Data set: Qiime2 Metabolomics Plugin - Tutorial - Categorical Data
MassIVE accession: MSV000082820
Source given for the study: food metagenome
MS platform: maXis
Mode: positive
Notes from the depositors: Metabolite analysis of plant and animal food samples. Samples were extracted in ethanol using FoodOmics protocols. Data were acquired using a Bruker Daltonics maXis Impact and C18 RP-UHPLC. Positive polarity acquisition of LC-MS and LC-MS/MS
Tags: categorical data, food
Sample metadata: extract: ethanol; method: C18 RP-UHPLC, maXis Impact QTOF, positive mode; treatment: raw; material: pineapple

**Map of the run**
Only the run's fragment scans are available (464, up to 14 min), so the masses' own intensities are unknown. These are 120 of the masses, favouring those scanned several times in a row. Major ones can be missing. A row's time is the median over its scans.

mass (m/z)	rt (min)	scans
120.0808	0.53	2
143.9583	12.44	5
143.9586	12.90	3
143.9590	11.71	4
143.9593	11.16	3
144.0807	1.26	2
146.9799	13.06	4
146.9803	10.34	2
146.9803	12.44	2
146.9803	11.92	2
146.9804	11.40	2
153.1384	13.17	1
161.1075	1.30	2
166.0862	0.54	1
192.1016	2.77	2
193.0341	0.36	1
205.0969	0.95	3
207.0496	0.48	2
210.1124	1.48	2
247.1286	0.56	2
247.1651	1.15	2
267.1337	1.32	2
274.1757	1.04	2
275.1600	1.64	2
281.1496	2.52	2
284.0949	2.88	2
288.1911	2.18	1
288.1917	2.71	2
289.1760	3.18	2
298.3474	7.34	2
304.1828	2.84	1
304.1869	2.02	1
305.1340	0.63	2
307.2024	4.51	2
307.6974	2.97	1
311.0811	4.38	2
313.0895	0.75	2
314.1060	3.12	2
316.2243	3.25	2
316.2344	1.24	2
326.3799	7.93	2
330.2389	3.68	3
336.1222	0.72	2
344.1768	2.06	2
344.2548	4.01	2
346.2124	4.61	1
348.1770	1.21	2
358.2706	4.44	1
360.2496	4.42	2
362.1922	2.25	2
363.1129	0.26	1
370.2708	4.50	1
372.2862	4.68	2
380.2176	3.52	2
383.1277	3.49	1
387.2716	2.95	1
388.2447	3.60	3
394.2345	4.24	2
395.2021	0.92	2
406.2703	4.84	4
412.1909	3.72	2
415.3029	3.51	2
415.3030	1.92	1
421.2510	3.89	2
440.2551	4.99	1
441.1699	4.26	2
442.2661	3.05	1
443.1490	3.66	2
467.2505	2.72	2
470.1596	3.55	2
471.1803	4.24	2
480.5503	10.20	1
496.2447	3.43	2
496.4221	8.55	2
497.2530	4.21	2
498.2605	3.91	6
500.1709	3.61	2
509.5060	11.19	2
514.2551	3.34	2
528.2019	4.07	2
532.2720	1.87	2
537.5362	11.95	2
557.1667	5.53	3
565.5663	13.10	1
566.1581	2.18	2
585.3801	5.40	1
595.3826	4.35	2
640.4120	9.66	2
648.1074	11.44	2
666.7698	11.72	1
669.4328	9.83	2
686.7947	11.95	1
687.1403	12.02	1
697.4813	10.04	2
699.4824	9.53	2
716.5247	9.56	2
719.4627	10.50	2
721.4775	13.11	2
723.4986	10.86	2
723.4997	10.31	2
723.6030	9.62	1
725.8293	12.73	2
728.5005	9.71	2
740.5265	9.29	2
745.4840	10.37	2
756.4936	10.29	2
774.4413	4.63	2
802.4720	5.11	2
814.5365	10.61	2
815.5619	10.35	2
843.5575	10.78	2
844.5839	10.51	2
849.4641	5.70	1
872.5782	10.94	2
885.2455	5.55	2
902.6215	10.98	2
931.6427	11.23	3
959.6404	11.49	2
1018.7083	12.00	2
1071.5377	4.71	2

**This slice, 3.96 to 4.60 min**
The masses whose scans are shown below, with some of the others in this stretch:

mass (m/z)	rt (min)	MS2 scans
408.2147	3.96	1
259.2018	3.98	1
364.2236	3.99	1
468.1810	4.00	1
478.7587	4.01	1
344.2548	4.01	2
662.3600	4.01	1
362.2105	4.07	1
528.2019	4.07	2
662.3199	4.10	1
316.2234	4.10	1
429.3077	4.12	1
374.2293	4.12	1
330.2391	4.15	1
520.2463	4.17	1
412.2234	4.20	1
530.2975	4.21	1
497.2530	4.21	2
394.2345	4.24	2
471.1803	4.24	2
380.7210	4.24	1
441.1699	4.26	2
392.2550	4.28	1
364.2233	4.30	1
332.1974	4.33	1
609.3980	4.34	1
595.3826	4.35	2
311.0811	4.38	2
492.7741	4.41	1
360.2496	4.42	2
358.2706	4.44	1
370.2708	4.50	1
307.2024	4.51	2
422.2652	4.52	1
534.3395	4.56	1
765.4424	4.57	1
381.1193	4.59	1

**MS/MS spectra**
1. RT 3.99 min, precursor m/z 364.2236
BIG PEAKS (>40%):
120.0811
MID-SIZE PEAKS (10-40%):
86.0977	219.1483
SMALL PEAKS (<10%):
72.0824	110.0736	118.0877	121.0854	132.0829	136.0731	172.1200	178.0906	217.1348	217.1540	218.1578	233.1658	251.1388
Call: Likely formula C19H29N3O4 ([M+H]+, ion C19H30N3O4+).
Annotated peaks: 233.1658: C14H21N2O+ (loss of C5H9NO3); 120.0811: C8H10N+
Ranked candidates for C19H29N3O4 [M+H]+: 14% Phe-Val-Val, CC(C)C(NC(=O)C(NC(=O)C(N)Cc1ccccc1)C(C)C)C(=O)O; 5% Val-Phe-Val, CC(C)C(N)C(=O)NC(Cc1ccccc1)C(=O)NC(C(=O)O)C(C)C; 81% other

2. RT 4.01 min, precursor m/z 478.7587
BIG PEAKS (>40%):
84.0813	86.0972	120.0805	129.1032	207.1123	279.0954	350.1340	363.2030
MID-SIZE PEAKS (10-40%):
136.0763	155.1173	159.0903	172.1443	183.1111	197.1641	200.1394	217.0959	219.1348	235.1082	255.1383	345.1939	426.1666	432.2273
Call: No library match. Formula: undetermined. Small ions: 172.1443 C8H18N3O+, 136.0763 C8H10NO+, 120.0805 C8H10N+, 84.0813 C5H10N+.

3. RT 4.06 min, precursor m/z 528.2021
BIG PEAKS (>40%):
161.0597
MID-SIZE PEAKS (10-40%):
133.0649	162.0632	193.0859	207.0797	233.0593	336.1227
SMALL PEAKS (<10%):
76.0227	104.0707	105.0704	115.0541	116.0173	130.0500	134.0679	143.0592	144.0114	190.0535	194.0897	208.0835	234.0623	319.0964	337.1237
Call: Likely formula C23H33N3O9S ([M+H]+, ion C23H34N3O9S+).
Annotated peaks: 193.0859: C11H13O3+; 190.0535: C7H12NO3S+; 161.0597: C10H9O2+; 144.0114: C5H6NO2S+; 133.0649: C9H9O+; 105.0704: C8H9+; 104.0707: C4H10NO2+
Ranked candidates for C23H33N3O9S [M+H]+: 21% CCOC(=O)CNC(=O)C(CSCC=Cc1cc(OC)c(O)c(OC)c1)NC(=O)CCC(N)C(=O)O (in silico); 79% other

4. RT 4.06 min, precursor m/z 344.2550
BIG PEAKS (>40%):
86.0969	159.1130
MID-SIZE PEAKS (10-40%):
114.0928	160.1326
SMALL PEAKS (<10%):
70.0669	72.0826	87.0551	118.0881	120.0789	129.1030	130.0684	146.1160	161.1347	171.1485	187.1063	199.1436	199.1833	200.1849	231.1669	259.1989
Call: Likely formula C17H33N3O4 ([M+H]+, ion C17H34N3O4+).
Annotated peaks: 160.1326: C8H18NO2+ (loss of C9H16N2O2); 159.1130: C7H15N2O2+ (loss of C10H19NO2); 87.0551: C3H7N2O+; 86.0969: C5H12N+

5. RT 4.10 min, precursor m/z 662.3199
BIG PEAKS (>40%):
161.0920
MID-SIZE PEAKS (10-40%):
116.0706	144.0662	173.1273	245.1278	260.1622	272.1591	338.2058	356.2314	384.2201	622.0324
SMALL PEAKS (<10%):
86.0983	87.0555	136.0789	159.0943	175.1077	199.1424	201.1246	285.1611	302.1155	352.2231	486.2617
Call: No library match. Formula: undetermined. Small ions: 161.0920 C6H13N2O3+, 144.0662 C6H10NO3+, 116.0706 C5H10NO2+, 87.0555 C3H7N2O+.

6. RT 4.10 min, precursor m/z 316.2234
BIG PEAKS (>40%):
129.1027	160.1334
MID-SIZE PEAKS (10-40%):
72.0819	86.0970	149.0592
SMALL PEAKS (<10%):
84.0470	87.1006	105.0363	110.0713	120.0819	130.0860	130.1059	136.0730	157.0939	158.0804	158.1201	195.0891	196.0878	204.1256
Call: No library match. Ranked ion formulas (unconfirmed): C15H30N3O4+ 0.26. Small ions: 160.1334 C8H18NO2+, 130.0860 C6H12NO2+, 129.1027 C6H13N2O+, 110.0713 C5H8N3+, 86.0970 C5H12N+.

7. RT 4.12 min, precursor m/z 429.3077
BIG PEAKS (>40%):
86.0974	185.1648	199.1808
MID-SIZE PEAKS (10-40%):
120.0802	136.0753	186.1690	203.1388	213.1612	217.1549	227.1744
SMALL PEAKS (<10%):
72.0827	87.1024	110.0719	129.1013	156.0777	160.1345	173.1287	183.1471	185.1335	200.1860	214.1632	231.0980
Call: Likely formula C21H40N4O5 ([M+H]+, ion C21H41N4O5+).
Annotated peaks: 231.0980: C9H15N2O5+ (loss of C12H26N2); 217.1549: C10H21N2O3+; 203.1388: C9H19N2O3+; 199.1808: C11H23N2O+; 185.1648: C10H21N2O+; 185.1335: C14H17+; 173.1287: C8H17N2O2+; 156.0777: C6H10N3O2+; 136.0753: C8H10NO+; 120.0802: C8H10N+; 110.0719: C5H8N3+; 86.0974: C5H12N+

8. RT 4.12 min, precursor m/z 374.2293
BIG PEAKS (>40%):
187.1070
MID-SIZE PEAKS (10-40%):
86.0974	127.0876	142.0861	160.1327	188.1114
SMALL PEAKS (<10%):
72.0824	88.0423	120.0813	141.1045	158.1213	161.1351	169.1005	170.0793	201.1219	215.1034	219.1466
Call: Likely formula C17H31N3O6 ([M+H]+, ion C17H32N3O6+).
Annotated peaks: 215.1034: C9H15N2O4+ (loss of C8H17NO2); 187.1070: C8H15N2O3+ (loss of C9H17NO3); 169.1005: C13H13+; 160.1327: C8H18NO2+; 142.0861: C7H12NO2+; 127.0876: C6H11N2O+; 120.0813: C8H10N+; 86.0974: C5H12N+

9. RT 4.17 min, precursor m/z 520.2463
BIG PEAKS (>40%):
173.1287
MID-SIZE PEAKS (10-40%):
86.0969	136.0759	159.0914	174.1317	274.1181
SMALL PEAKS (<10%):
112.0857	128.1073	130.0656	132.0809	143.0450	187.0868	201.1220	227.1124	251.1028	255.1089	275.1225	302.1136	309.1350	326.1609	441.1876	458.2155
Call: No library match. Formula: undetermined. Small ions: 173.1287 C8H17N2O2+, 159.0914 C10H11N2+, 136.0759 C8H10NO+, 132.0809 C9H10N+, 130.0656 C9H8N+, 128.1073 C7H14NO+, 86.0969 C5H12N+.

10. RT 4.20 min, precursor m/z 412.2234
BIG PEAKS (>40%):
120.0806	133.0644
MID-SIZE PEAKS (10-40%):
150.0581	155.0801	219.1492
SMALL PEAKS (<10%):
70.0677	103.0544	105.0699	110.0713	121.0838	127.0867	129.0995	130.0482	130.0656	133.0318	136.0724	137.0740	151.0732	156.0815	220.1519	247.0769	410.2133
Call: Ion formula probably C23H30N3O4+.
Annotated peaks: 219.1492: C13H19N2O+ (loss of C10H11NO3); 133.0644: C9H9O+; 130.0656: C9H8N+; 127.0867: C6H11N2O+; 120.0806: C8H10N+; 110.0713: C5H8N3+; 105.0699: C8H9+

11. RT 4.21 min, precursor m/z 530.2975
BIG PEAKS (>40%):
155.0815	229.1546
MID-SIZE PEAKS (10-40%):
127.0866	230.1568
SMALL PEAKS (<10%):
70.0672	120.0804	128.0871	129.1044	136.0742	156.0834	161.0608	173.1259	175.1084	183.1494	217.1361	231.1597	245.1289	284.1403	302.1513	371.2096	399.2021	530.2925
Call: Likely formula C27H39N5O6 ([M+H]+, ion C27H40N5O6+).
Annotated peaks: 530.2925: precursor; 284.1403: C16H18N3O2+; 229.1546: C11H21N2O3+; 155.0815: C7H11N2O2+; 127.0866: C6H11N2O+; 120.0804: C8H10N+
Ranked candidates for C27H39N5O6 [M+H]+: 49% CCC(C)C(NC(=O)C1CCCN1C(=O)C(Cc1ccccc1)NC(=O)C1CCCN1C(=O)CN)C(=O)O; 21% CC(C)CC(NC(=O)C1CCCN1C(=O)C(Cc1ccccc1)NC(=O)C1CCCN1C(=O)CN)C(=O)O; 30% other

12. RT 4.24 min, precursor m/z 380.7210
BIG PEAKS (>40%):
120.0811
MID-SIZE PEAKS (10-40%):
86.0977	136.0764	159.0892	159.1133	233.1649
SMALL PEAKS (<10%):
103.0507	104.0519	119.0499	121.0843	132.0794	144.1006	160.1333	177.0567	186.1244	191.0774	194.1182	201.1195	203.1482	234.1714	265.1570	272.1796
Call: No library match. Formula: undetermined. Small ions: 160.1333 C8H18NO2+, 159.1133 C7H15N2O2+, 136.0764 C8H10NO+, 120.0811 C8H10N+.

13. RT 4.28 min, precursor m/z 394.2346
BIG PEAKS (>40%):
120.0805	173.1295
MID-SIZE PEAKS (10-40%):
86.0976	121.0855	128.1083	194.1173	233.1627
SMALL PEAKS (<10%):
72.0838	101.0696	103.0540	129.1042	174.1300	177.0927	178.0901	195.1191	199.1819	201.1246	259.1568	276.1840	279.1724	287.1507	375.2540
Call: Likely formula C20H31N3O5 ([M+H]+, ion C20H32N3O5+). A better scan would help confirm this.
Annotated peaks: 194.1173: C11H16NO2+; 173.1295: C8H17N2O2+; 120.0805: C8H10N+; 103.0540: C8H7+

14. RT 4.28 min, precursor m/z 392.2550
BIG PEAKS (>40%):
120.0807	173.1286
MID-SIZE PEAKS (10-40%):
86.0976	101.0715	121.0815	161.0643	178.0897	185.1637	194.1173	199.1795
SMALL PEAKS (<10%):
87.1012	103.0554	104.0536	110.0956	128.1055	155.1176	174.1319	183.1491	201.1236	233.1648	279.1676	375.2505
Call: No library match. Formula: undetermined. Small ions: 173.1286 C8H17N2O2+, 120.0807 C8H10N+, 101.0715 C4H9N2O+.

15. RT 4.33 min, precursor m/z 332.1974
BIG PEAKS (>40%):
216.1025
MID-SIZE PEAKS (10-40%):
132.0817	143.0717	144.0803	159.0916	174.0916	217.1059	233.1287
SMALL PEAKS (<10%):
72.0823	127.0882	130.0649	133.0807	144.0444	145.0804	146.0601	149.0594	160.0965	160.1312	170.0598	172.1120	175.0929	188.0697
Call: Likely formula C18H25N3O3 ([M+H]+, ion C18H26N3O3+).
Annotated peaks: 233.1287: C13H17N2O2+ (loss of C5H9NO); 216.1025: C13H14NO2+ (loss of C5H12N2O); 174.0916: C11H12NO+ (loss of C7H14N2O2); 172.1120: C12H14N+ (loss of C6H12N2O3); 159.0916: C10H11N2+ (loss of C8H15NO3); 149.0594: C9H9O2+ (loss of C9H17N3O); 146.0601: C9H8NO+ (loss of C9H18N2O2); 144.0803: C10H10N+ (loss of C8H16N2O3); 132.0817: C9H10N+; 130.0649: C9H8N+
Ranked candidates for C18H25N3O3 [M+H]+: 22% CCOC(=O)C(Cc1c[nH]c2ccccc12)NC(=O)C(N)C(C)C (in silico); 78% other

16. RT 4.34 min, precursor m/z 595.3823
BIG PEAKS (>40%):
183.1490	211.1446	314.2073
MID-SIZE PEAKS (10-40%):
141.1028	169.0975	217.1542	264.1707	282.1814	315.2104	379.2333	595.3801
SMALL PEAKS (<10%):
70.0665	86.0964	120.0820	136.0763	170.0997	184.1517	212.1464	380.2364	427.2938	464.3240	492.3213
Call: Likely formula C29H50N6O7 ([M+H]+, ion C29H51N6O7+). Likely class: Polypeptides.
Annotated peaks: 595.3801: precursor; 464.3240: C24H42N5O4+ (loss of C5H9NO3); 379.2333: C19H31N4O4+; 314.2073: C15H28N3O4+; 282.1814: C14H24N3O3+; 264.1707: C14H22N3O2+; 217.1542: C10H21N2O3+; 211.1446: C11H19N2O2+; 183.1490: C10H19N2O+; 169.0975: C8H13N2O2+; 141.1028: C7H13N2O+; 136.0763: C8H10NO+

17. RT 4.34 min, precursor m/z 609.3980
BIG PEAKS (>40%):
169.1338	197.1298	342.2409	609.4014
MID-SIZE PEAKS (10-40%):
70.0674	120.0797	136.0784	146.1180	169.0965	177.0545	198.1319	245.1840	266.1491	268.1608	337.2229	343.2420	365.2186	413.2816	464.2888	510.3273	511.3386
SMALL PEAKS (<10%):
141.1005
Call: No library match. Formula: undetermined. Small ions: 169.1338 C9H17N2O+, 146.1180 C7H16NO2+.

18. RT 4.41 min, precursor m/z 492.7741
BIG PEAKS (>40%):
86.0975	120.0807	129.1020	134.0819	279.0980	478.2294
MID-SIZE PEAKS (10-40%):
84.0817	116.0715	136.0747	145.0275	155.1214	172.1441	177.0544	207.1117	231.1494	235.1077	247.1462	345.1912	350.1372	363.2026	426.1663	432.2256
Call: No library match. Formula: undetermined. Small ions: 172.1441 C8H18N3O+, 129.1020 C6H13N2O+, 120.0807 C8H10N+.

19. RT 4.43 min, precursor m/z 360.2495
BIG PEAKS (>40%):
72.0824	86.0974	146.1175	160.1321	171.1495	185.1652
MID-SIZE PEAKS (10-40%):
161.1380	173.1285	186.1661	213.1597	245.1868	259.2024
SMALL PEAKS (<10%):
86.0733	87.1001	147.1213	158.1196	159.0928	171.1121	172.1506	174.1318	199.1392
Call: Likely formula C17H33N3O5 ([M+H]+, ion C17H34N3O5+). A better scan would help confirm this.
Annotated peaks: 259.2024: C13H27N2O3+ (loss of C4H7NO2); 245.1868: C12H25N2O3+ (loss of C5H9NO2); 213.1597: C11H21N2O2+ (loss of C6H13NO3); 185.1652: C10H21N2O+ (loss of C7H13NO4); 173.1285: C8H17N2O2+ (loss of C9H17NO3); 171.1495: C9H19N2O+ (loss of C8H15NO4); 171.1121: C8H15N2O2+ (loss of C9H19NO3); 159.0928: C10H11N2+; 146.1175: C7H16NO2+; 86.0974: C5H12N+

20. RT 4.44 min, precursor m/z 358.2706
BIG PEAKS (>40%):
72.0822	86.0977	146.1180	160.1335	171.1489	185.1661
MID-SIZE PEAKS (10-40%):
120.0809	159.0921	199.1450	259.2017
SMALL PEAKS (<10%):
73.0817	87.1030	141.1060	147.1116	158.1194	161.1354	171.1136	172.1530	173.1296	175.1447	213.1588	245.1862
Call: Likely formula C18H35N3O4 ([M+H]+, ion C18H36N3O4+). Likely class: Polypeptides.
Annotated peaks: 259.2017: C13H27N2O3+ (loss of C5H9NO); 245.1862: C12H25N2O3+ (loss of C6H11NO); 199.1450: C10H19N2O2+ (loss of C8H17NO2); 175.1447: C8H19N2O2+ (loss of C10H17NO2); 173.1296: C8H17N2O2+ (loss of C10H19NO2); 171.1489: C9H19N2O+ (loss of C9H17NO3); 171.1136: C8H15N2O2+ (loss of C10H21NO2); 160.1335: C8H18NO2+ (loss of C10H18N2O2); 159.0921: C10H11N2+; 146.1180: C7H16NO2+; 120.0809: C8H10N+
Ranked candidates for C18H35N3O4 [M+H]+: 7% CCOC(=O)C(CC(C)C)NC(=O)C(NC(=O)C(N)C(C)C)C(C)C (in silico); 3% CCOC(=O)C(NC(=O)C(NC(=O)C(N)C(C)C)C(C)C)C(C)CC (in silico); 90% other

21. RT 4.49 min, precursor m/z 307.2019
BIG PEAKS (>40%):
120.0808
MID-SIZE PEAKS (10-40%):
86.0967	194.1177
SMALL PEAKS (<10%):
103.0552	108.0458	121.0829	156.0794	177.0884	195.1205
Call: Likely formula C17H26N2O3 ([M+H]+, ion C17H27N2O3+). Likely class: Carboxylic acids and derivatives.
Annotated peaks: 194.1177: C11H16NO2+ (loss of C6H11NO); 120.0808: C8H10N+ (loss of C9H17NO3); 86.0967: C5H12N+
Ranked candidates for C17H26N2O3 [M+H]+: 7% CCOC(=O)C(Cc1ccccc1)NC(=O)C(N)CC(C)C; 6% CCOC(=O)C(Cc1ccccc1)NC(=O)C(N)C(C)CC (in silico); 87% other

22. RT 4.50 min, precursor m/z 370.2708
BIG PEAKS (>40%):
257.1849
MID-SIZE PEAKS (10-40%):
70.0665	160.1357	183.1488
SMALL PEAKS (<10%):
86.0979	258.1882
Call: Likely formula C19H35N3O4 ([M+H]+, ion C19H36N3O4+).

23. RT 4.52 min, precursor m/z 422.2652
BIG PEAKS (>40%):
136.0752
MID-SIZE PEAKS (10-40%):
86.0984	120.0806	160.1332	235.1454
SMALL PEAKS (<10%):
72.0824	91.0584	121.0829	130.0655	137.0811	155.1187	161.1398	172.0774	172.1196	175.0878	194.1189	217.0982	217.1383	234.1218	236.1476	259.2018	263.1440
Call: Likely formula C22H35N3O5 ([M+H]+, ion C22H36N3O5+). Likely class: Polypeptides.
Annotated peaks: 259.2018: C13H27N2O3+ (loss of C9H9NO2); 160.1332: C8H18NO2+; 136.0752: C8H10NO+; 130.0655: C9H8N+; 120.0806: C8H10N+
Ranked candidates for C22H35N3O5 [M+H]+: 12% CCOC(=O)C(CC(C)C)NC(=O)C(NC(=O)C(N)Cc1ccc(O)cc1)C(C)C (in silico); 88% other

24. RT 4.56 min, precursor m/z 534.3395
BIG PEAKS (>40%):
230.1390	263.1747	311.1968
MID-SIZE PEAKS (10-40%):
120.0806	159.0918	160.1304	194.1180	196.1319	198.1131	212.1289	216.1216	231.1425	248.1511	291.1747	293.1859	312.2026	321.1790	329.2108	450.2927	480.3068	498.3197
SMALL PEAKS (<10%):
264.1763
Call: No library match. Formula: undetermined. Losses from the precursor: 2 H2O to 498.3197. Small ions: 159.0918 C10H11N2+, 120.0806 C8H10N+.

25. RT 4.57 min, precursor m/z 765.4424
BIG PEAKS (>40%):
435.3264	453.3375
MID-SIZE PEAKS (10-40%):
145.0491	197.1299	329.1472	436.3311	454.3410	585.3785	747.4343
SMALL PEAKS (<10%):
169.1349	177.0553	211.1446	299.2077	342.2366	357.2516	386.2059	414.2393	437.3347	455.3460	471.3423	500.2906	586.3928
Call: Composition C41H65O13+; not identified further.
Annotated peaks: 747.4343: C41H63O12+ (loss of H2O); 585.3785: C35H53O7+ (loss of C6H12O6); 453.3375: C30H45O3+; 435.3264: C30H43O2+; 177.0553: C10H9O3+; 145.0491: C6H9O4+

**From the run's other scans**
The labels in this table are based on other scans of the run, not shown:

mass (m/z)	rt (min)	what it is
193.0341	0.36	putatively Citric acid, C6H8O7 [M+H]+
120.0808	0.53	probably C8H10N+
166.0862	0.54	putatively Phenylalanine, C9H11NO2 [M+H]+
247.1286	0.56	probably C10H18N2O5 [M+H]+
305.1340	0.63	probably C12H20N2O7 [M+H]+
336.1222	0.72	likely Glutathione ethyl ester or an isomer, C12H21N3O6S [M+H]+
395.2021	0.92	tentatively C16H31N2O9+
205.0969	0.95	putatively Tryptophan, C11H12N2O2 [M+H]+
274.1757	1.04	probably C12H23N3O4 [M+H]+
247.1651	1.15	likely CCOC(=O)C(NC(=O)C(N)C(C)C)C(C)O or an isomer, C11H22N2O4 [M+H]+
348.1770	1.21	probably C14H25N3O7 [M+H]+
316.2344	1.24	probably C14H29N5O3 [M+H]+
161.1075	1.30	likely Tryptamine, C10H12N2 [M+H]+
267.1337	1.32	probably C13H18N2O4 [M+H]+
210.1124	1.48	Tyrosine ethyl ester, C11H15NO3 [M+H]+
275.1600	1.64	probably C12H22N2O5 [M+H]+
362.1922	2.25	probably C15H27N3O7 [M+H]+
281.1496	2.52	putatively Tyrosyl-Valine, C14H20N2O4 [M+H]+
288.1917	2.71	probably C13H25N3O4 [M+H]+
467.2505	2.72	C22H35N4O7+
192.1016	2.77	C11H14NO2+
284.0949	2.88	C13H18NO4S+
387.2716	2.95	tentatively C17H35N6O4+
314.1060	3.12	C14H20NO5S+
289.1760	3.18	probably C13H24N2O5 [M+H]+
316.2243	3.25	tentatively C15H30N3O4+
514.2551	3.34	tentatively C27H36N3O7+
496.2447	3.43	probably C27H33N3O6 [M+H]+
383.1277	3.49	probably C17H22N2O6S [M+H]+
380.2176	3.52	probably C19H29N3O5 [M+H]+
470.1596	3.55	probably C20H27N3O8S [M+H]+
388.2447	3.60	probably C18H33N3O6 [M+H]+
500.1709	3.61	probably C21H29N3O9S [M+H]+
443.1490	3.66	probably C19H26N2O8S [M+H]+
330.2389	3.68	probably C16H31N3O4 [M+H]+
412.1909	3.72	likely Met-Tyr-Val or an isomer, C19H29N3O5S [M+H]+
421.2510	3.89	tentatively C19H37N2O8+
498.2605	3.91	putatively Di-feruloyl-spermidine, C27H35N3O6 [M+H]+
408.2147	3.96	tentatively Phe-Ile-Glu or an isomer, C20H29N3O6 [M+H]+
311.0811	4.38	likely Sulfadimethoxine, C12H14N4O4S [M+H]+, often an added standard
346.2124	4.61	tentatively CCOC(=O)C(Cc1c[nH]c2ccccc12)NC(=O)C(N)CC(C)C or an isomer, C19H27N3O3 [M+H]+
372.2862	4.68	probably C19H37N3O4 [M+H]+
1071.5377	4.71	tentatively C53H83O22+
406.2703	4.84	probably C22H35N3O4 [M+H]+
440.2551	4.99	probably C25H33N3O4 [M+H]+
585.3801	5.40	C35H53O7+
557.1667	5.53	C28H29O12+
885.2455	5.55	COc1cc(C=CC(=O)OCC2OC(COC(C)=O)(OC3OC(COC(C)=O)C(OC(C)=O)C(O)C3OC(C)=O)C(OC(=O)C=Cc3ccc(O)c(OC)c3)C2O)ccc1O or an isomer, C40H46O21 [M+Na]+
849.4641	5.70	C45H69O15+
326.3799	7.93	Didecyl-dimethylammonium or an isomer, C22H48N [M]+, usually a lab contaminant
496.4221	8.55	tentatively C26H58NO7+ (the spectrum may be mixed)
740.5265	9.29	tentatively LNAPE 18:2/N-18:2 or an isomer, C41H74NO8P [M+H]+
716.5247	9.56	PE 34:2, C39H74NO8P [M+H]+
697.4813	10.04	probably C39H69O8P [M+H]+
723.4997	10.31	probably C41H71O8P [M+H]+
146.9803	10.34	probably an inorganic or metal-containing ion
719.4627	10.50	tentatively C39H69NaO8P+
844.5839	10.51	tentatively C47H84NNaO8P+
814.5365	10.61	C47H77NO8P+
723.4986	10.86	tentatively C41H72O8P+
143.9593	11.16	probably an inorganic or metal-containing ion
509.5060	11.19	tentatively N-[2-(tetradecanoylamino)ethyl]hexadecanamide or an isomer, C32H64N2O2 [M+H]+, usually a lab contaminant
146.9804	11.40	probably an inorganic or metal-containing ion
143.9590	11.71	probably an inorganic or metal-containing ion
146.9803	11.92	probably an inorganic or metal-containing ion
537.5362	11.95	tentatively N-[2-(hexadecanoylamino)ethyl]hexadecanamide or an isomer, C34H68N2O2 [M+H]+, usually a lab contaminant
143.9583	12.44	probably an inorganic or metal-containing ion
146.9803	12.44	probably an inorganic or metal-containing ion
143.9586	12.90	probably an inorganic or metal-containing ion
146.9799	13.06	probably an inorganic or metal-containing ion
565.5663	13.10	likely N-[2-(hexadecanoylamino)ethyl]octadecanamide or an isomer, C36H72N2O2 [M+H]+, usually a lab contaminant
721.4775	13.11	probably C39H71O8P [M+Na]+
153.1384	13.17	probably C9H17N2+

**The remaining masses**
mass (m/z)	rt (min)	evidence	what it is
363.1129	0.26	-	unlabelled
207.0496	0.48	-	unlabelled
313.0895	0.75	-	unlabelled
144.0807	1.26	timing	probably [M+H-NH3]+ of the molecule that gives 161.1075 (likely Tryptamine)
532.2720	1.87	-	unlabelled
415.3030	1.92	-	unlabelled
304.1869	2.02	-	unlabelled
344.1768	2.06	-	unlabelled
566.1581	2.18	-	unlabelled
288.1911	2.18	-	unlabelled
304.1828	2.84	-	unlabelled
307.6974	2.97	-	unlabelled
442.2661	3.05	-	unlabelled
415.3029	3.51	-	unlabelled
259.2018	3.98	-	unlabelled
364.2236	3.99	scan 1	probably C19H29N3O4 [M+H]+
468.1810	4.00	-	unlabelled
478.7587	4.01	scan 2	unlabelled
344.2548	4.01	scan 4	probably C17H33N3O4 [M+H]+
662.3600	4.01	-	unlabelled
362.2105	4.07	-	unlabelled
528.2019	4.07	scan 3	probably C23H33N3O9S [M+H]+
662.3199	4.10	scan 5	unlabelled
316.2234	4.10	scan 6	unlabelled
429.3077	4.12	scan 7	probably C21H40N4O5 [M+H]+
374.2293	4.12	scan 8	probably C17H31N3O6 [M+H]+
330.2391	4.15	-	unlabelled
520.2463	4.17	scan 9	unlabelled
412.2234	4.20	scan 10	tentatively C23H30N3O4+
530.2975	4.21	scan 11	probably C27H39N5O6 [M+H]+
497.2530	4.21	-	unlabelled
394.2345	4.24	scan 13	probably C20H31N3O5 [M+H]+
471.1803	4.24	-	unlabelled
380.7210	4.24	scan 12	unlabelled
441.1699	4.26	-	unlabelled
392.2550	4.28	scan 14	unlabelled
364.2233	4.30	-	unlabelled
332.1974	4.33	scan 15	probably C18H25N3O3 [M+H]+
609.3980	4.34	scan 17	unlabelled
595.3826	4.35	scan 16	probably C29H50N6O7 [M+H]+
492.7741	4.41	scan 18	unlabelled
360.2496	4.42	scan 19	probably C17H33N3O5 [M+H]+
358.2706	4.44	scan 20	probably C18H35N3O4 [M+H]+
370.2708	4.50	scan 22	probably C19H35N3O4 [M+H]+
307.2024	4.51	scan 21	probably C17H26N2O3 [M+H]+
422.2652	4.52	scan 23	probably C22H35N3O5 [M+H]+
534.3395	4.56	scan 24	unlabelled
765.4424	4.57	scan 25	C41H65O13+
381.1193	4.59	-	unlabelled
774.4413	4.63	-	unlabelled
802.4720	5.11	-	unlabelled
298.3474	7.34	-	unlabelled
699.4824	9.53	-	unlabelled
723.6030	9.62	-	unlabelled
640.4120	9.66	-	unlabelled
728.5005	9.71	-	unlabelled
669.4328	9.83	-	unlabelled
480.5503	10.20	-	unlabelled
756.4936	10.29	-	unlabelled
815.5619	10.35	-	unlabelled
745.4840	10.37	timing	probably [M+Na]+ of the molecule that gives 723.4997 (C41H71O8P)
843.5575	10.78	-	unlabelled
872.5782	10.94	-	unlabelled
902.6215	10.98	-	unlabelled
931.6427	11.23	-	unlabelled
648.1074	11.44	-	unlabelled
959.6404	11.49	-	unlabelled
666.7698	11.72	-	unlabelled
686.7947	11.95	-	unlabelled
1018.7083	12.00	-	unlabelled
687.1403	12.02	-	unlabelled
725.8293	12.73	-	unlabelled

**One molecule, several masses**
- At 1.30 min, 2 masses probably come from one molecule, likely Tryptamine (C10H12N2): 161.1075 [M+H]+ and 144.0807 [M+H-NH3]+.
- At 10.31 min, 2 masses probably come from one molecule, C41H71O8P: 723.4997 [M+H]+ and 745.4840 [M+Na]+.